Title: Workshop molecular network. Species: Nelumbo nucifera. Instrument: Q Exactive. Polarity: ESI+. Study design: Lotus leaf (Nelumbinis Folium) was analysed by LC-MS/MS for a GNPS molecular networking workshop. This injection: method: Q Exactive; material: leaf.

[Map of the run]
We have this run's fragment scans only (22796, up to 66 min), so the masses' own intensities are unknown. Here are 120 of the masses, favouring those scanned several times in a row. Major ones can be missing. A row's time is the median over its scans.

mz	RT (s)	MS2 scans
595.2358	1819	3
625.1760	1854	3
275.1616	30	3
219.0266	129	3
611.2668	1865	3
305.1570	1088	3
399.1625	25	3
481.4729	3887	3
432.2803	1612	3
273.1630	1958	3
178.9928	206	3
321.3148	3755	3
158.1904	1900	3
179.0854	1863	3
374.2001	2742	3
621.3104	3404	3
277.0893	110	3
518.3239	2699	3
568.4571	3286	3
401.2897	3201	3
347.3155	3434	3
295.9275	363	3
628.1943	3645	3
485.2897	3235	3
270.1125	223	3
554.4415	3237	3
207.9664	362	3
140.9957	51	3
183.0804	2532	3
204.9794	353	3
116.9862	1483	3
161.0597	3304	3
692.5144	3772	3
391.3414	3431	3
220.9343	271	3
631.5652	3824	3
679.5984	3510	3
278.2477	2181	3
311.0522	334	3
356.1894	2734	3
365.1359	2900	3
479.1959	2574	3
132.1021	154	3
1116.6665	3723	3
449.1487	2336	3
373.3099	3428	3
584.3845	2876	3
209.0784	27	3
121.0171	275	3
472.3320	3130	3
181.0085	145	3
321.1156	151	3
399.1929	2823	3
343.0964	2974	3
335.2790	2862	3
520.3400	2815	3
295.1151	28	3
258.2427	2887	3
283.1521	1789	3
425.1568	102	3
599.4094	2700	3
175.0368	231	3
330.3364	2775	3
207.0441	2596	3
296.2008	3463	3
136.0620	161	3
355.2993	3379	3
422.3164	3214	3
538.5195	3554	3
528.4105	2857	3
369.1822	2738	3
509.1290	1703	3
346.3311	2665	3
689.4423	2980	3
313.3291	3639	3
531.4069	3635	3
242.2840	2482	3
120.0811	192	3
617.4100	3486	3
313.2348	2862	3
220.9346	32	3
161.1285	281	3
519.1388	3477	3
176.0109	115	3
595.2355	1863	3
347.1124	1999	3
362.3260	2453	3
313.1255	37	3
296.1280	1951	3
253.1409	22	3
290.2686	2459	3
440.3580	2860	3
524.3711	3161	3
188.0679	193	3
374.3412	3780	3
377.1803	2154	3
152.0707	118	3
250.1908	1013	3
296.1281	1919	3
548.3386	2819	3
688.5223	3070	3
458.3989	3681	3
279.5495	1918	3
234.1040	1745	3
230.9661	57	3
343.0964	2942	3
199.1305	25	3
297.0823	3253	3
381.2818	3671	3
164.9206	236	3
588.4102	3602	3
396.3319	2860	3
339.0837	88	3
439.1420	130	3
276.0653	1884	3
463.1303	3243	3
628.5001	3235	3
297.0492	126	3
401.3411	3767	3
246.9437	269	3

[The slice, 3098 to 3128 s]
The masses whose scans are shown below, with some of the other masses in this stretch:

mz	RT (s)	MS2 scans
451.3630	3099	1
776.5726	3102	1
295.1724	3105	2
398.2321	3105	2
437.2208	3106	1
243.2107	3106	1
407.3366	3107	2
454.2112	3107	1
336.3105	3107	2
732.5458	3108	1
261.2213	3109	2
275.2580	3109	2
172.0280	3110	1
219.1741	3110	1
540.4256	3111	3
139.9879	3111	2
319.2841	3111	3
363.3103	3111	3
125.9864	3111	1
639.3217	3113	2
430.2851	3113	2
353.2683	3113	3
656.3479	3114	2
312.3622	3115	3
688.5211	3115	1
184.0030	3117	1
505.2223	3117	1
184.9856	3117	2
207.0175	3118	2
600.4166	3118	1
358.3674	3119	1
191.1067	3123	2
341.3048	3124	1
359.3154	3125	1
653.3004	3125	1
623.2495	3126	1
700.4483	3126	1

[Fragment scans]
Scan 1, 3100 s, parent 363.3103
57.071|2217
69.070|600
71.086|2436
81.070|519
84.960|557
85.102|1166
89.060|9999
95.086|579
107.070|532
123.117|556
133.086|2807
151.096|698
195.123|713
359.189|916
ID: Likely formula C20H42O5 ([M+H]+, ion C20H43O5+). Likely class: Organooxygen compounds.
Peak assignments:
  195.123 C8H19O5+ loss of C12H24
  151.096 C6H15O4+
  123.117 C9H15+
  107.070 C4H11O3+
  95.086 C7H11+
  85.102 C6H13+
  81.070 C6H9+
  71.086 C5H11+
  69.070 C5H9+
  57.071 C4H9+

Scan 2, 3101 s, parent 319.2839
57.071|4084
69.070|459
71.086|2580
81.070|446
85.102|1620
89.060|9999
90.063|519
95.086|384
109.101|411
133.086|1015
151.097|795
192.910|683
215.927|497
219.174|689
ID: [M+H]+ of C18H38O4; probably Triethylene Glycol Monododecyl Ether, CCCCCCCCCCCCOCCOCCOCCO or a near isomer.
Chance of each structure for C18H38O4 [M+H]+:
  Triethylene Glycol Monododecyl Ether, CCCCCCCCCCCCOCCOCCOCCO, p=39%
  other, p=61%
Peak assignments:
  151.097 C6H15O4+ loss of C12H24
  109.101 C8H13+
  85.102 C6H13+
  81.070 C6H9+
  71.086 C5H11+
  69.070 C5H9+
  57.071 C4H9+

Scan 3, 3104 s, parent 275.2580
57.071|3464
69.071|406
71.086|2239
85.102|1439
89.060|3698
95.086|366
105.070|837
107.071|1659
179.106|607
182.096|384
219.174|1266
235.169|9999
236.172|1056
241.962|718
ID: Composition C16H35O3+; not identified further.
Peak assignments:
  107.071 C4H11O3+ loss of C12H24
  85.102 C6H13+ loss of C10H22O3
  71.086 C5H11+
  69.071 C5H9+
  57.071 C4H9+

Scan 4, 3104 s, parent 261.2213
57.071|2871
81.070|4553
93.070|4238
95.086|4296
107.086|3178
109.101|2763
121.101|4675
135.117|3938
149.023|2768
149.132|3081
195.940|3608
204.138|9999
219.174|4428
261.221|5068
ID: Composition C18H29O+; not identified further.
Peak assignments:
  261.221 precursor
  219.174 C15H23O+ loss of C3H6
  149.132 C11H17+ loss of C7H12O
  135.117 C10H15+ loss of C8H14O
  121.101 C9H13+ loss of C9H16O
  109.101 C8H13+ loss of C10H16O
  107.086 C8H11+ loss of C10H18O
  95.086 C7H11+ loss of C11H18O
  93.070 C7H9+ loss of C11H20O
  81.070 C6H9+ loss of C12H20O
  57.071 C4H9+

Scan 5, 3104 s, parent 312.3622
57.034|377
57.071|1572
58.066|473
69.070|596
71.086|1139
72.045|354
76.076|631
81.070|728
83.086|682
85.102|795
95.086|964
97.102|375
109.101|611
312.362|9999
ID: Best ion formula, uncertain: C21H46N+. A better scan would help confirm this.

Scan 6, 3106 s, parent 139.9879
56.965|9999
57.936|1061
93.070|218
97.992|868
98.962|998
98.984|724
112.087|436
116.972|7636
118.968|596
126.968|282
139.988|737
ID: Reads as inorganic or metal-containing ion.

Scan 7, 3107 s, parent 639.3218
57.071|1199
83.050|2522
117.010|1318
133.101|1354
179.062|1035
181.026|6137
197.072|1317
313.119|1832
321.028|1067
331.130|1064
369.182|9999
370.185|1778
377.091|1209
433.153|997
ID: By mass alone: 133.101 C10H13+, 83.050 C5H7O+.

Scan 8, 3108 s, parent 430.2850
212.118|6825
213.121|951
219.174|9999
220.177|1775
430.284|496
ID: Best ion formula, uncertain: C28H36N3O+.
Chance of each structure for C28H35N3O [M+H]+:
  CC(C)(C)c1cc(CNC(=Nc2ccccc2)Nc2ccccc2)cc(C(C)(C)C)c1O (in silico), p=13%
  other, p=87%
Peak assignments:
  430.284 precursor
  219.174 C15H23O+
  212.118 C13H14N3+

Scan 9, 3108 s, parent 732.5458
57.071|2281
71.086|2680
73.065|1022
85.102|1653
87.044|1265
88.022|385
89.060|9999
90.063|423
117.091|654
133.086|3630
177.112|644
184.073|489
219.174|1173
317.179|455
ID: Likely formula C36H74O13 ([M+NH4]+, ion C36H78NO13+).
Chance of each structure for C36H74O13 [M+NH4]+:
  CCCCCCCCCCCCOCCOCCOCCOCCOCCOCCOCCOCCOCCOCCOCCOCCO, p=46%
  other, p=54%
Peak assignments:
  219.174 C15H23O+
  177.112 C8H17O4+
  133.086 C6H13O3+
  117.091 C6H13O2+
  89.060 C4H9O2+
  87.044 C4H7O2+
  85.102 C6H13+
  73.065 C4H9O+
  71.086 C5H11+
  57.071 C4H9+

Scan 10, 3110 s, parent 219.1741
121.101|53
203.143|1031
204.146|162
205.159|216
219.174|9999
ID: Likely formula C15H22O ([M+H]+, ion C15H23O+).
Chance of each structure for C15H22O [M+H]+:
  2,2,3,4,5,6,7-heptamethyl-4H-1-benzofuran, CC1=C2OC(C)(C)C(C)=C2C(C)C(C)=C1C, p=28%
  3,4,4a,8,8-pentamethyl-6,7-dihydro-5H-naphthalen-2-one, CC1=C(C)C2(C)CCCC(C)(C)C2=CC1=O, p=10%
  C=C(C)C1(CCC=C=O)CCC(C)=CC1C, p=9%
  Turmerone, CC(C)=CC(=O)CC(C)C1=CCC(C)=CC1, p=3%
  other, p=50%
Peak assignments:
  219.174 precursor
  205.159 C14H21O+ loss of CH2
  203.143 C14H19O+ loss of CH4
  121.101 C9H13+ loss of C6H10O

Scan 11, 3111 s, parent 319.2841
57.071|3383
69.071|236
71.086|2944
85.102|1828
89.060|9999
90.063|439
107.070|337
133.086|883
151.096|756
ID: Likely formula C18H38O4 ([M+H]+, ion C18H39O4+).
Peak assignments:
  151.096 C6H15O4+ loss of C12H24
  85.102 C6H13+
  71.086 C5H11+
  57.071 C4H9+

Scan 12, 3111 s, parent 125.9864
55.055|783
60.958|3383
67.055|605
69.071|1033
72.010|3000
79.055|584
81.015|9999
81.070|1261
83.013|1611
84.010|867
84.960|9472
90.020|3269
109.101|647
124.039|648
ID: Not annotated.

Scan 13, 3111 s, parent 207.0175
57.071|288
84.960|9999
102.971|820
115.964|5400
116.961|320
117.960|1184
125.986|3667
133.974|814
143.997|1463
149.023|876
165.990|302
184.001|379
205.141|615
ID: Reads as inorganic or metal-containing ion.

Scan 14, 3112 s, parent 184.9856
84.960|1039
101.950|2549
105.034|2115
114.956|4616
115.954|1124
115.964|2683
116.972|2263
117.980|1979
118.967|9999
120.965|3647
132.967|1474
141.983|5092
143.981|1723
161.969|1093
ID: Reads as inorganic or metal-containing ion.

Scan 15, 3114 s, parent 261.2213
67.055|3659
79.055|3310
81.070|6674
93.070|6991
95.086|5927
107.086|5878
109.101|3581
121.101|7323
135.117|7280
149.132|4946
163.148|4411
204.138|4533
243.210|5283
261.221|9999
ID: Composition C18H29O+; not identified further.
Peak assignments:
  261.221 precursor
  243.210 C18H27+ loss of H2O
  163.148 C12H19+ loss of C6H10O
  149.132 C11H17+ loss of C7H12O
  135.117 C10H15+ loss of C8H14O
  121.101 C9H13+ loss of C9H16O
  109.101 C8H13+ loss of C10H16O
  107.086 C8H11+ loss of C10H18O
  95.086 C7H11+ loss of C11H18O
  93.070 C7H9+ loss of C11H20O
  81.070 C6H9+ loss of C12H20O
  79.055 C6H7+ loss of C12H22O
  67.055 C5H7+ loss of C13H22O

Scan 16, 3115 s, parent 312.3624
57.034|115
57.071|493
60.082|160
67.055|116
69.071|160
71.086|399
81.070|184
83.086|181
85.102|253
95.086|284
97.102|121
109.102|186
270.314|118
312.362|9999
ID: Best ion formula, uncertain: C21H46N+.

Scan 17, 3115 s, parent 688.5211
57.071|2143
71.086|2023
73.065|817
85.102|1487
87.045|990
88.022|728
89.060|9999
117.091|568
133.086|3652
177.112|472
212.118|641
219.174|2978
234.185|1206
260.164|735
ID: Likely formula C34H70O12 ([M+NH4]+, ion C34H74NO12+). Likely class: Organooxygen compounds.
Peak assignments:
  234.185 C15H24NO+
  219.174 C15H23O+
  177.112 C8H17O4+
  133.086 C6H13O3+
  117.091 C6H13O2+
  89.060 C4H9O2+
  87.045 C4H7O2+
  85.102 C6H13+
  73.065 C4H9O+
  71.086 C5H11+
  57.071 C4H9+

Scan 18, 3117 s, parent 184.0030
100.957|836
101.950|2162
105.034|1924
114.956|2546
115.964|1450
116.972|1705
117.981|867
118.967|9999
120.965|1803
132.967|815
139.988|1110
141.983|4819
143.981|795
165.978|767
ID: Reads as inorganic or metal-containing ion.

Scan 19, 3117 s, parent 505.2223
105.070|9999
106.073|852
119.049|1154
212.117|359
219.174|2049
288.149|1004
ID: By mass alone: 105.070 C8H9+.

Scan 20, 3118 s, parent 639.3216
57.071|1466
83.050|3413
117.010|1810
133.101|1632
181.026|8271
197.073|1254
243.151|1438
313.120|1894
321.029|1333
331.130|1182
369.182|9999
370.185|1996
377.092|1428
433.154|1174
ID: By mass alone: 133.101 C10H13+, 83.050 C5H7O+.

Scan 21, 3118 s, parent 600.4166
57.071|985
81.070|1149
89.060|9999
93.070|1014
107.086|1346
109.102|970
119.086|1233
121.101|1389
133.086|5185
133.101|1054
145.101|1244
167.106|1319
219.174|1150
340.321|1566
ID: By mass alone: 145.101 C11H13+, 133.101 C10H13+, 133.086 C6H13O3+, 121.101 C9H13+, 119.086 C9H11+, 109.102 C8H13+, 107.086 C8H11+, 93.070 C7H9+, 89.060 C4H9O2+, 81.070 C6H9+. Possible markers: 133.086 (polyethylene glycol unit), 89.060 (polyethylene glycol unit).

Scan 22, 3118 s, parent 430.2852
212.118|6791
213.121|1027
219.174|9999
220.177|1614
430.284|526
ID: Best ion formula, uncertain: C28H36N3O+.
Chance of each structure for C28H35N3O [M+H]+:
  CC(C)(C)c1cc(CNC(=Nc2ccccc2)Nc2ccccc2)cc(C(C)(C)C)c1O (in silico), p=13%
  other, p=87%
Peak assignments:
  430.284 precursor
  219.174 C15H23O+
  212.118 C13H14N3+

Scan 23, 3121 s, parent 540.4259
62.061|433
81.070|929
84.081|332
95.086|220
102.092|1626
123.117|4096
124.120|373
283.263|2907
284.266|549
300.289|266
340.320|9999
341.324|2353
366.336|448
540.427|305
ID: Likely formula C31H57NO6 ([M+H]+, ion C31H58NO6+).
Chance of each structure for C31H57NO6 [M+H]+:
  CCCCCCCCCCCCCCCC(=O)OCCN1C(C)(C)CC(OC(=O)CCC(=O)O)CC1(C)C (in silico), p=23%
  other, p=77%
Peak assignments:
  540.427 precursor
  340.320 C21H42NO2+
  283.263 C18H35O2+
  123.117 C9H15+
  102.092 C5H12NO+
  81.070 C6H9+
  62.061 C2H8NO+

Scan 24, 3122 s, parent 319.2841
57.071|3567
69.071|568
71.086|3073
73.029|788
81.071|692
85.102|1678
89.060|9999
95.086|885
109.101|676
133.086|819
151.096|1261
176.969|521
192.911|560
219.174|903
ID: [M+H]+ of C18H38O4; probably Triethylene Glycol Monododecyl Ether, CCCCCCCCCCCCOCCOCCOCCO or a near isomer.
Chance of each structure for C18H38O4 [M+H]+:
  Triethylene Glycol Monododecyl Ether, CCCCCCCCCCCCOCCOCCOCCO, p=39%
  other, p=61%
Peak assignments:
  151.096 C6H15O4+ loss of C12H24
  109.101 C8H13+
  95.086 C7H11+
  85.102 C6H13+
  81.071 C6H9+
  73.029 C3H5O2+
  71.086 C5H11+
  69.071 C5H9+
  57.071 C4H9+

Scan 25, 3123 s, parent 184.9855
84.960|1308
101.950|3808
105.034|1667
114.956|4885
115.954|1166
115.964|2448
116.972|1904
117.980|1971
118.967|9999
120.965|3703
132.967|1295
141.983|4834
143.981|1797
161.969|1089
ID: Reads as inorganic or metal-containing ion.

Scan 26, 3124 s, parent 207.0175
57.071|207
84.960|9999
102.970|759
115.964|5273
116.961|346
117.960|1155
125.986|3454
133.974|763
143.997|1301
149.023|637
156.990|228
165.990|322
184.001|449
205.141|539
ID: Reads as inorganic or metal-containing ion.

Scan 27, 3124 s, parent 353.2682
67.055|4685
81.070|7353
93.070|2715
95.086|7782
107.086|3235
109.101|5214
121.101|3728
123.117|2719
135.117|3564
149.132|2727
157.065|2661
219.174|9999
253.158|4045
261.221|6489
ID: Tentatively the lipid MG 18:3 (C21H36O4, [M+H]+).
Peak assignments:
  261.221 C18H29O+ loss of C3H8O3
  219.174 C15H23O+ loss of C6H14O3
  157.065 C11H9O+
  149.132 C11H17+
  135.117 C10H15+
  123.117 C9H15+
  121.101 C9H13+
  109.101 C8H13+
  107.086 C8H11+
  95.086 C7H11+
  93.070 C7H9+
  81.070 C6H9+
  67.055 C5H7+

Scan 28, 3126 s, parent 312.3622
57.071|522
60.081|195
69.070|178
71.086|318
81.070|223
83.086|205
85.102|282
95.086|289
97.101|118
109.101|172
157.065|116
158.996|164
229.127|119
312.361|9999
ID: Best ion formula, uncertain: C21H46N+.

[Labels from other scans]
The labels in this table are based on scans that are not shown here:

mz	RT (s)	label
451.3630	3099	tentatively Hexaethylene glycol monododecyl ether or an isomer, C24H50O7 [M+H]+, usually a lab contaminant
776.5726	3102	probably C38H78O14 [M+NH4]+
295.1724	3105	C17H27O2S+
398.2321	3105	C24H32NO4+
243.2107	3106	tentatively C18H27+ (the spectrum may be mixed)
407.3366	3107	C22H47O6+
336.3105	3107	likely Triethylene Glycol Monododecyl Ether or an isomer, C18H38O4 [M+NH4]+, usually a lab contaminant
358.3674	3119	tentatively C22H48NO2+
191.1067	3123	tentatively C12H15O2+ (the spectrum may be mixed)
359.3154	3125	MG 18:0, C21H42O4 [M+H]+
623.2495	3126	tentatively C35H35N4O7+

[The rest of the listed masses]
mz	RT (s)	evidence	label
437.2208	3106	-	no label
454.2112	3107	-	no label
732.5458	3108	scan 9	probably C36H74O13 [M+NH4]+
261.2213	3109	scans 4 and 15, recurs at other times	C18H29O+ (perhaps background, or a peak's tail)
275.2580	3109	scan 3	C16H35O3+
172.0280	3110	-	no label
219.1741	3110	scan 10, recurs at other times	probably C15H22O [M+H]+ (perhaps background, or a peak's tail)
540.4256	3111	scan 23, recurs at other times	probably C31H57NO6 [M+H]+ (perhaps background, or a peak's tail)
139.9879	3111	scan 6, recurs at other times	probably an inorganic or metal-containing ion (perhaps background, or a peak's tail)
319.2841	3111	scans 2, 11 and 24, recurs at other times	likely Triethylene Glycol Monododecyl Ether or an isomer, C18H38O4 [M+H]+, usually a lab contaminant (perhaps background, or a peak's tail)
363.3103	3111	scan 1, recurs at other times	probably C20H42O5 [M+H]+ (perhaps background, or a peak's tail)
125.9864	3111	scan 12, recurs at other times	no label (perhaps background, or a peak's tail)
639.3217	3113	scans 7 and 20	no label
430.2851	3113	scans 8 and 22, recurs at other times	tentatively C28H36N3O+ (perhaps background, or a peak's tail)
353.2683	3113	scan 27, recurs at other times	tentatively MG 18:3, C21H36O4 [M+H]+ (perhaps background, or a peak's tail)
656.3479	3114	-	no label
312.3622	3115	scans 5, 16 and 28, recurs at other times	tentatively C21H46N+ (perhaps background, or a peak's tail)
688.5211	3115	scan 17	probably C34H70O12 [M+NH4]+
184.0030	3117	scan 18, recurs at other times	probably an inorganic or metal-containing ion (perhaps background, or a peak's tail)
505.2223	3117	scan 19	no label
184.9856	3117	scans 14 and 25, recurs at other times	probably an inorganic or metal-containing ion (perhaps background, or a peak's tail)
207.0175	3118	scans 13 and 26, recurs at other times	probably an inorganic or metal-containing ion (perhaps background, or a peak's tail)
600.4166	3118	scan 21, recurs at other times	no label (perhaps background, or a peak's tail)
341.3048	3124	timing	probably [M+H-H2O]+ of the molecule that gives 359.3154 (MG 18:0)
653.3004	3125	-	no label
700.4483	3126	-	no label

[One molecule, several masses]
- At 3125 s, 2 masses probably come from one molecule, MG 18:0 (C21H42O4): 359.3154 [M+H]+ and 341.3048 [M+H-H2O]+.